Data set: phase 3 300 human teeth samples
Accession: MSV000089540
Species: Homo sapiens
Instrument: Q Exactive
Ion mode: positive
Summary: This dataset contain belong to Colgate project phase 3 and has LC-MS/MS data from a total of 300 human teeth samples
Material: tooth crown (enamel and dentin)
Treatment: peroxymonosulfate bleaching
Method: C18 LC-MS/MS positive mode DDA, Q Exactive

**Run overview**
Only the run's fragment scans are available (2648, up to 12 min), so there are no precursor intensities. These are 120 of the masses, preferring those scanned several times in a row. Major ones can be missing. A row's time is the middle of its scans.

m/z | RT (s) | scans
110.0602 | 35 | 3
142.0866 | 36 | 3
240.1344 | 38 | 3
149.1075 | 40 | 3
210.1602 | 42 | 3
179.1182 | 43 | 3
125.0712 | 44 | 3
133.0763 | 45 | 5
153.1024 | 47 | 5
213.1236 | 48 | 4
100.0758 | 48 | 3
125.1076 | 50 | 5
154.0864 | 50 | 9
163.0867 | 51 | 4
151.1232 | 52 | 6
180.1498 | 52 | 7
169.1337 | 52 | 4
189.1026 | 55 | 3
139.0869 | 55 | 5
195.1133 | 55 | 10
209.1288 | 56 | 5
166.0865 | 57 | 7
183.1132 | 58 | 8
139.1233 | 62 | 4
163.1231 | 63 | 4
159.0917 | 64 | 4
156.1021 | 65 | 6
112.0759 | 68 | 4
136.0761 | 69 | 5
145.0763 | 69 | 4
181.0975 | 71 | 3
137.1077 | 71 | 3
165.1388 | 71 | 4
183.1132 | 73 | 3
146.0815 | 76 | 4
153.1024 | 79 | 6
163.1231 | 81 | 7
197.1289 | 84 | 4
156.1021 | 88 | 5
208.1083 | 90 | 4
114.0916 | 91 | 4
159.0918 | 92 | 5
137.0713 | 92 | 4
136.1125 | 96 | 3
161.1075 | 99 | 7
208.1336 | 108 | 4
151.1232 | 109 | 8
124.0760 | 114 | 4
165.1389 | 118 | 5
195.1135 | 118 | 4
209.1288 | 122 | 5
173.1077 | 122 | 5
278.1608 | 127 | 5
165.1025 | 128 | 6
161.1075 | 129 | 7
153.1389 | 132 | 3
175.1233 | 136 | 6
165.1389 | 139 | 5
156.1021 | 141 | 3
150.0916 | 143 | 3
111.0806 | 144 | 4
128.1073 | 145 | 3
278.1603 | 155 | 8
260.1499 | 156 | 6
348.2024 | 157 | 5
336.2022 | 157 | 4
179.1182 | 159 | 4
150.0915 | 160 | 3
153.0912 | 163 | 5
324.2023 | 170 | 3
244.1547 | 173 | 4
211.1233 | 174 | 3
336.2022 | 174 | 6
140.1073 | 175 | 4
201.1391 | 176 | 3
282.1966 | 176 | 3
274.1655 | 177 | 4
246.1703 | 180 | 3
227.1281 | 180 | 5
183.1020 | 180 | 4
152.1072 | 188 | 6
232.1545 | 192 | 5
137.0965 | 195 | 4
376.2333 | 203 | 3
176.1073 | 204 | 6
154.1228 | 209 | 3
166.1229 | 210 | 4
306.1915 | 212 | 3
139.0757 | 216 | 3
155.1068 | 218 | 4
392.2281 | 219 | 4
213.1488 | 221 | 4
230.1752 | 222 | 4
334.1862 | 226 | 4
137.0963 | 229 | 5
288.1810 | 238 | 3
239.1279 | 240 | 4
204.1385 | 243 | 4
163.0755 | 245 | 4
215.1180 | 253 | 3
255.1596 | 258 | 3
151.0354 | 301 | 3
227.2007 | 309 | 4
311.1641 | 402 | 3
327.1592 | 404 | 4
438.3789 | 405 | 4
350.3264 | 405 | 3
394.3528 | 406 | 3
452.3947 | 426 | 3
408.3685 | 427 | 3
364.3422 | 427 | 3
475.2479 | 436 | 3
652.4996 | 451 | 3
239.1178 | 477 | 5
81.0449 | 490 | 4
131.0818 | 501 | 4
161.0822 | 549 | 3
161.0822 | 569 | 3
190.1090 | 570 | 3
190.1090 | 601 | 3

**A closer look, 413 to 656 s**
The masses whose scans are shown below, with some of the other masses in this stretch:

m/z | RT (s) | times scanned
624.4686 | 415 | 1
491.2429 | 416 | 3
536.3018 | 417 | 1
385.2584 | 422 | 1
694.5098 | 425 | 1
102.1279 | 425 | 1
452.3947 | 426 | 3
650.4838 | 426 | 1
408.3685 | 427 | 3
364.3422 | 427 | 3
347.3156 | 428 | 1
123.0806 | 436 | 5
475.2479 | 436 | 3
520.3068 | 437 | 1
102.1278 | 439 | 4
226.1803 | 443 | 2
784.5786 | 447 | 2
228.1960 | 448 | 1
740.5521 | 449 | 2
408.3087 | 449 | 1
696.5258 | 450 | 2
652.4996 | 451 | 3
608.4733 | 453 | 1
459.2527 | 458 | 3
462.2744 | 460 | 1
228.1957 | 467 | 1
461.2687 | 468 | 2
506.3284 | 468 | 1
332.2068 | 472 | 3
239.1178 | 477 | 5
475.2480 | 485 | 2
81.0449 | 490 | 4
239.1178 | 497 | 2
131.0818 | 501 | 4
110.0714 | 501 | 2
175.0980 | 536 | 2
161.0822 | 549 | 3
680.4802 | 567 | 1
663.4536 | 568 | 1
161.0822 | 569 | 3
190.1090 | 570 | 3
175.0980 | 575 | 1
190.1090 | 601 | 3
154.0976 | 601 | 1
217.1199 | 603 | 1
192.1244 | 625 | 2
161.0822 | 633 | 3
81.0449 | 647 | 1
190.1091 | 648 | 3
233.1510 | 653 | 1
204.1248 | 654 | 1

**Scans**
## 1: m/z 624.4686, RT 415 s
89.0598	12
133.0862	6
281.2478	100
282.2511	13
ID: Ion C32H66NO10+, likely [M+NH4]+ of C32H62O10; structure open.
Peaks:
  m/z 89.0598 C4H9O2+
  m/z 133.0862 C6H13O3+
  m/z 281.2478 C18H33O2+
Candidates for C32H62O10 [M+NH4]+, with the chance of each:
  CCCCCCC=CCCCCCCCC(=O)OCCOCCOCCOCCOCCOCCOCCOCCO (in silico) 0.18
  none of these 0.82

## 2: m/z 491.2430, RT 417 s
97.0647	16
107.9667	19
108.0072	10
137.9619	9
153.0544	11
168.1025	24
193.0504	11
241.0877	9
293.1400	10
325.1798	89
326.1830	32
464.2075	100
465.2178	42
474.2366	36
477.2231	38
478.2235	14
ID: Fragments with one fitting formula: 168.1025 C9H14NO2+, 97.0647 C6H9O+. Formula: undetermined. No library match.

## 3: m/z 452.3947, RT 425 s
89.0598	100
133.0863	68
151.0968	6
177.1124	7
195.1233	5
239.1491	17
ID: Likely CCCCCCCCCCCCCCOCCOCCOCCOCCOCCO or a close isomer (C24H50O6, [M+NH4]+). Class: Organooxygen compounds.
Peaks:
  m/z 151.0968 C6H15O4+
  m/z 195.1233 C8H19O5+
  m/z 239.1491 C10H23O6+

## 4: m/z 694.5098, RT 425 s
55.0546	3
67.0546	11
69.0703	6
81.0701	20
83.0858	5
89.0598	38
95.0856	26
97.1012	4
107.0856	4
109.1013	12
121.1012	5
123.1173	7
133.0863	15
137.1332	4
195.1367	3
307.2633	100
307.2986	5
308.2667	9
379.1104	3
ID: Ion C36H72NO11+, likely [M+NH4]+ of C36H68O11; structure open.
Peaks:
  m/z 67.0546 C5H7+
  m/z 69.0703 C5H9+
  m/z 81.0701 C6H9+
  m/z 83.0858 C6H11+
  m/z 89.0598 C4H9O2+
  m/z 95.0856 C7H11+
  m/z 97.1012 C7H13+
  m/z 109.1013 C8H13+
  m/z 121.1012 C9H13+
  m/z 123.1173 C9H15+
  m/z 133.0863 C6H13O3+
  m/z 307.2633 C20H35O2+
Candidates for C36H68O11 [M+NH4]+, with the chance of each:
  CCCCCC=CCC=CCCCCCCCC(=O)OCCOCCOCCOCCOCCOCCOCCOCCOCCO (in silico) 0.22
  none of these 0.78

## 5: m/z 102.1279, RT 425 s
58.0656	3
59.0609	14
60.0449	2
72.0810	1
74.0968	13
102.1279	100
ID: Ion formula C6H16N+; adduct and structure open.
Peaks:
  m/z 58.0656 C3H8N+
  m/z 72.0810 C4H10N+
  m/z 74.0968 C4H12N+
  m/z 102.1279 C6H16N+ precursor

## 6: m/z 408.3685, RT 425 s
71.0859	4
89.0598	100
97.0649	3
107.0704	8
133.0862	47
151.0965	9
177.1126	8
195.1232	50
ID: Tentatively 2-[2-[2-(2-tetradecoxyethoxy)ethoxy]ethoxy]ethanol, CCCCCCCCCCCCCCOCCOCCOCCOCCO or a related isomer (C22H46O5, [M+NH4]+). Class: Organooxygen compounds.
Peaks:
  m/z 107.0704 C4H11O3+
  m/z 151.0965 C6H15O4+
  m/z 195.1232 C8H19O5+

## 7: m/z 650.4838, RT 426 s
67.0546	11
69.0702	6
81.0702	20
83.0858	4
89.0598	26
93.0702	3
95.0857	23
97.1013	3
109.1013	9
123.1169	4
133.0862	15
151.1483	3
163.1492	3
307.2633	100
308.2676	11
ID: Ion C34H68NO10+, likely [M+NH4]+ of C34H64O10; structure open.
Peaks:
  m/z 67.0546 C5H7+
  m/z 69.0702 C5H9+
  m/z 81.0702 C6H9+
  m/z 95.0857 C7H11+
  m/z 109.1013 C8H13+
  m/z 123.1169 C9H15+
  m/z 307.2633 C20H35O2+
Candidates for C34H64O10 [M+NH4]+, with the chance of each:
  CCCCCC=CCC=CCCCCCCCC(=O)OCCOCCOCCOCCOCCOCCOCCOCCO (in silico) 0.19
  none of these 0.81

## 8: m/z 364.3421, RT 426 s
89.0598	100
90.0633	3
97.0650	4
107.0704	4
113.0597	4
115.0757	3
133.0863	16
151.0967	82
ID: Tentatively 2-[2-(2-tetradecoxyethoxy)ethoxy]ethanol, CCCCCCCCCCCCCCOCCOCCOCCO or a related isomer (C20H42O4, [M+NH4]+). Class: Organooxygen compounds.
Peaks:
  m/z 107.0704 C4H11O3+
  m/z 151.0967 C6H15O4+

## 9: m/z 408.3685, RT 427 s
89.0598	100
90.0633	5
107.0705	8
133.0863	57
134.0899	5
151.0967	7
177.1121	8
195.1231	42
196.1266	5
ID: Tentatively 2-[2-[2-(2-tetradecoxyethoxy)ethoxy]ethoxy]ethanol, CCCCCCCCCCCCCCOCCOCCOCCOCCO or a related isomer (C22H46O5, [M+NH4]+). Class: Organooxygen compounds.
Peaks:
  m/z 107.0705 C4H11O3+
  m/z 151.0967 C6H15O4+
  m/z 195.1231 C8H19O5+

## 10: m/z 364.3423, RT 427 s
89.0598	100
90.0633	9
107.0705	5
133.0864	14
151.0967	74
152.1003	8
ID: Tentatively 2-[2-(2-tetradecoxyethoxy)ethoxy]ethanol, CCCCCCCCCCCCCCOCCOCCOCCO or a related isomer (C20H42O4, [M+NH4]+).
Peaks:
  m/z 107.0705 C4H11O3+
  m/z 151.0967 C6H15O4+

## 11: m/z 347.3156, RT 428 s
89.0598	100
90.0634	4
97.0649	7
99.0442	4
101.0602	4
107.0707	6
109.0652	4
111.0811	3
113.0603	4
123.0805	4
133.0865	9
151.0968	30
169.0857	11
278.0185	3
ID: Comes out with scan 8, and together they fit one molecule, C20H42O4, as [M+NH4]+ there and [M+H]+ here. Tentatively 2-[2-(2-tetradecoxyethoxy)ethoxy]ethanol, CCCCCCCCCCCCCCOCCOCCOCCO or a related isomer (C20H42O4, [M+H]+).
Peaks:
  m/z 97.0649 C6H9O+
  m/z 107.0707 C4H11O3+
  m/z 109.0652 C7H9O+
  m/z 151.0968 C6H15O4+

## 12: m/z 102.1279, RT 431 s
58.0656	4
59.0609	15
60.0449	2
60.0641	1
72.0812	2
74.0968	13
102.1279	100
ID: Ion formula C6H16N+; adduct and structure open.
Peaks:
  m/z 58.0656 C3H8N+
  m/z 72.0812 C4H10N+
  m/z 74.0968 C4H12N+
  m/z 102.1279 C6H16N+ precursor

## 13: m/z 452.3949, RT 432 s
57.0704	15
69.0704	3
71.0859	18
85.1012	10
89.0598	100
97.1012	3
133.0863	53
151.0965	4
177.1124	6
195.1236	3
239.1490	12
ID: Tentatively CCCCCCCCCCCCCCOCCOCCOCCOCCOCCO or a related isomer (C24H50O6, [M+NH4]+). Class: Organooxygen compounds.
Peaks:
  m/z 57.0704 C4H9+
  m/z 71.0859 C5H11+
  m/z 85.1012 C6H13+
  m/z 239.1490 C10H23O6+

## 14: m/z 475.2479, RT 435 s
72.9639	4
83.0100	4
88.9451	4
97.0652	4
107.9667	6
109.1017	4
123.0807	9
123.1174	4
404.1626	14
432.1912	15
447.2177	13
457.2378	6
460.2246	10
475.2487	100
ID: Losses from the precursor: H2O to 457.2378, C2H4 to 447.2177. Fragments with one fitting formula: 123.1174 C9H15+, 109.1017 C8H13+, 97.0652 C6H9O+. Formula: undetermined. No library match.

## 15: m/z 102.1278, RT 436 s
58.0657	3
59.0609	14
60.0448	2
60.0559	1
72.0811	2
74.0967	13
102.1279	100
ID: Ion formula C6H16N+; adduct and structure open.
Peaks:
  m/z 58.0657 C3H8N+
  m/z 72.0811 C4H10N+
  m/z 74.0967 C4H12N+
  m/z 102.1279 C6H16N+ precursor

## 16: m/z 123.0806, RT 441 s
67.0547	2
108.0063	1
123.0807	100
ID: Ion formula C8H11O+; adduct and structure open. This scan alone may not settle the call.
Peaks:
  m/z 67.0547 C5H7+
Candidates for C8H10O [M+H]+, with the chance of each:
  1,2,3,5-tetrahydropentalen-2-ol, OC1CC2=CCC=C2C1 0.25
  none of these 0.75

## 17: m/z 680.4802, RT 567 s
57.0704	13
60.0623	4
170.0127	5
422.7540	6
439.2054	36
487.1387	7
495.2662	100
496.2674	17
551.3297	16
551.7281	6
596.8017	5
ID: Tentatively Tris(2,4-di-tert-butylphenyl)phosphate, CC(C)(C)c1ccc(OP(=O)(Oc2ccc(C(C)(C)C)cc2C(C)(C)C)Oc2ccc(C(C)(C)C)cc2C(C)(C)C)c(C(C)(C)C)c1 or a related isomer (C42H63O4P, [M+NH4]+).
Peaks:
  m/z 57.0704 C4H9+
  m/z 439.2054 C26H32O4P+
  m/z 495.2662 C30H40O4P+
  m/z 551.3297 C34H48O4P+
Candidates for C42H63O4P [M+NH4]+, with the chance of each:
  Tris(2,4-di-tert-butylphenyl)phosphate, CC(C)(C)c1ccc(OP(=O)(Oc2ccc(C(C)(C)C)cc2C(C)(C)C)Oc2ccc(C(C)(C)C)cc2C(C)(C)C)c(C(C)(C)C)c1 0.46
  tris(3,5-ditert-butylphenyl) phosphate, CC(C)(C)c1cc(OP(=O)(Oc2cc(C(C)(C)C)cc(C(C)(C)C)c2)Oc2cc(C(C)(C)C)cc(C(C)(C)C)c2)cc(C(C)(C)C)c1 0.03
  none of these 0.51

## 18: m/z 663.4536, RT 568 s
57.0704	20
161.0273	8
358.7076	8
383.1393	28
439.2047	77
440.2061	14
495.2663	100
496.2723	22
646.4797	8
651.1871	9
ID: Comes out with scan 17, and the two masses fit one molecule, C42H63O4P, as [M+NH4]+ there and [M+H]+ here. Going by this scan only: Fragments with one fitting formula: 57.0704 C4H9+. Formula: undetermined. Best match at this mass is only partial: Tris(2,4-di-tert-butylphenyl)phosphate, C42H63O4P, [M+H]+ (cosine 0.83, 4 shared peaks).

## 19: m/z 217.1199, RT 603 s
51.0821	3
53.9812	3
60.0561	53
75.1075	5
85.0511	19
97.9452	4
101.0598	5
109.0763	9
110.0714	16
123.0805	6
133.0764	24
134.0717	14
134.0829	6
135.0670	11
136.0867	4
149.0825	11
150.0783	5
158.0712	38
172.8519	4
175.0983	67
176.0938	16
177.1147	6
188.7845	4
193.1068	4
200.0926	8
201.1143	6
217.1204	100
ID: Ion C10H13N6+, likely [M+H]+ of C10H12N6; structure open.
Peaks:
  m/z 109.0763 C6H9N2+
  m/z 110.0714 C5H8N3+
  m/z 133.0764 C8H9N2+
  m/z 134.0717 C7H8N3+
  m/z 135.0670 C6H7N4+
  m/z 136.0867 C7H10N3+
  m/z 149.0825 C7H9N4+
  m/z 150.0783 C6H8N5+
  m/z 158.0712 C9H8N3+
  m/z 175.0983 C9H11N4+
  m/z 176.0938 C8H10N5+
  m/z 200.0926 C10H10N5+
  m/z 217.1204 C10H13N6+ precursor

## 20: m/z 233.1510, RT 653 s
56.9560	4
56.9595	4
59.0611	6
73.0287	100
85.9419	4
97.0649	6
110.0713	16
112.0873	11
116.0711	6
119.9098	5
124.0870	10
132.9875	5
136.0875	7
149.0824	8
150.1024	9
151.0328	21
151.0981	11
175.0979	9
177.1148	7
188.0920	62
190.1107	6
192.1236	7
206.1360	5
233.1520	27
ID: Ion formula C11H17N6+; adduct and structure open. Another ion of the same compound would help confirm this.

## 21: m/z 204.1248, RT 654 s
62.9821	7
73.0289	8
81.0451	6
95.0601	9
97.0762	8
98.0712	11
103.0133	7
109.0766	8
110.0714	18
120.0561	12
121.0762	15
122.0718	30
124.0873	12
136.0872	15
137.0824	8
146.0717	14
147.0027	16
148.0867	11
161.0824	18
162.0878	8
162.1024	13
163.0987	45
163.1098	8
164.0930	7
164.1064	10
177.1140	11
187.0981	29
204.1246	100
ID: Ion formula C10H14N5+; adduct and structure open.
Peaks:
  m/z 81.0451 C4H5N2+
  m/z 95.0601 C5H7N2+
  m/z 97.0762 C5H9N2+
  m/z 98.0712 C4H8N3+
  m/z 109.0766 C6H9N2+
  m/z 110.0714 C5H8N3+
  m/z 120.0561 C6H6N3+
  m/z 121.0762 C7H9N2+
  m/z 122.0718 C6H8N3+
  m/z 124.0873 C6H10N3+
  m/z 136.0872 C7H10N3+
  m/z 137.0824 C6H9N4+
  m/z 146.0717 C8H8N3+
  m/z 148.0867 C8H10N3+
  m/z 161.0824 C8H9N4+
  m/z 162.1024 C9H12N3+
  m/z 163.0987 C8H11N4+
  m/z 163.1098 C9H13N3+•
  m/z 164.0930 C7H10N5+
  m/z 164.1064 C8H12N4+•
  m/z 187.0981 C10H11N4+
  m/z 204.1246 C10H14N5+ precursor

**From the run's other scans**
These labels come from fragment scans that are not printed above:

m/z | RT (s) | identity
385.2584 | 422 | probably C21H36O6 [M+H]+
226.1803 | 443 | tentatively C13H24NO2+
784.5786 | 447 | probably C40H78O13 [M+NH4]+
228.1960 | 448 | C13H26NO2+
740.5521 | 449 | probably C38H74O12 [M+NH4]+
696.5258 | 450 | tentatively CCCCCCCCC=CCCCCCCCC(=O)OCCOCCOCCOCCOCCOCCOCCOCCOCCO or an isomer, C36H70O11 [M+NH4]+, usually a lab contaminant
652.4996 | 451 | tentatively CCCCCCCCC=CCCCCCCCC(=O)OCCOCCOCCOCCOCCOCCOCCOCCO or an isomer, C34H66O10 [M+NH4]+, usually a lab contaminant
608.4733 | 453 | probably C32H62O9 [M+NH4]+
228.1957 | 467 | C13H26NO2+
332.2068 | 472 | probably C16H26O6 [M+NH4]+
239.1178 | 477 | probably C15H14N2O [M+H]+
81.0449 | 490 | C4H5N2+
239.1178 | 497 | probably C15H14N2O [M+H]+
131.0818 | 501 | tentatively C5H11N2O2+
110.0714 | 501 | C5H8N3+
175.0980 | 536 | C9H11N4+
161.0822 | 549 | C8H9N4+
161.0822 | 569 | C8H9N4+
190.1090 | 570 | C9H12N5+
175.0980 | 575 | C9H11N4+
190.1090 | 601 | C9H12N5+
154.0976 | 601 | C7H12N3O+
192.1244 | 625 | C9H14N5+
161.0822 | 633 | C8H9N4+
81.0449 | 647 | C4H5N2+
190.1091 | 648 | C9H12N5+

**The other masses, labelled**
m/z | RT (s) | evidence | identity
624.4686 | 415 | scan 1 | probably C32H62O10 [M+NH4]+
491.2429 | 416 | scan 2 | unknown
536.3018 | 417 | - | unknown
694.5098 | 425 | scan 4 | probably C36H68O11 [M+NH4]+
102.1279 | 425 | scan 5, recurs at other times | C6H16N+ (perhaps background, or a peak's tail)
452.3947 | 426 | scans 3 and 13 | likely CCCCCCCCCCCCCCOCCOCCOCCOCCOCCO or an isomer, C24H50O6 [M+NH4]+, usually a lab contaminant
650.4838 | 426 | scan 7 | probably C34H64O10 [M+NH4]+
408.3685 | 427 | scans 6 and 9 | tentatively 2-[2-[2-(2-tetradecoxyethoxy)ethoxy]ethoxy]ethanol or an isomer, C22H46O5 [M+NH4]+, usually a lab contaminant
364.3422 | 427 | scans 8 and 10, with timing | probably [M+NH4]+ of the molecule that gives 347.3156 (tentatively 2-[2-(2-tetradecoxyethoxy)ethoxy]ethanol or an isomer), usually a lab contaminant
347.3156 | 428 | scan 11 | tentatively 2-[2-(2-tetradecoxyethoxy)ethoxy]ethanol or an isomer, C20H42O4 [M+H]+, usually a lab contaminant
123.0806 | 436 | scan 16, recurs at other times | probably C8H11O+ (perhaps background, or a peak's tail)
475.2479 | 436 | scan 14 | unknown
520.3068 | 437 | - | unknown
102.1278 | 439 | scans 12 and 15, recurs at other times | C6H16N+ (perhaps background, or a peak's tail)
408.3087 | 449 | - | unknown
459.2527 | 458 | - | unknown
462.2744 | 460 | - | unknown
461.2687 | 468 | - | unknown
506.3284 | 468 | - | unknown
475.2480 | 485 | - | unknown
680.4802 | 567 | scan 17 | tentatively Tris(2,4-di-tert-butylphenyl)phosphate or an isomer, C42H63O4P [M+NH4]+, usually a lab contaminant
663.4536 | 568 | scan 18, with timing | probably [M+H]+ of the molecule that gives 680.4802 (tentatively Tris(2,4-di-tert-butylphenyl)phosphate or an isomer), usually a lab contaminant
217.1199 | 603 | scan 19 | probably C10H12N6 [M+H]+
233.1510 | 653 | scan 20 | probably C11H17N6+
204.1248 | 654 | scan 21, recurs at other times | C10H14N5+ (perhaps background, or a peak's tail)

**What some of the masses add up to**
- At 428 s, 2 masses probably come from one molecule, tentatively 2-[2-(2-tetradecoxyethoxy)ethoxy]ethanol or an isomer (C20H42O4), usually a lab contaminant: 347.3156 [M+H]+ and 364.3422 [M+NH4]+.
- At 567 s, 2 masses probably come from one molecule, tentatively Tris(2,4-di-tert-butylphenyl)phosphate or an isomer (C42H63O4P), usually a lab contaminant: 680.4802 [M+NH4]+ and 663.4536 [M+H]+.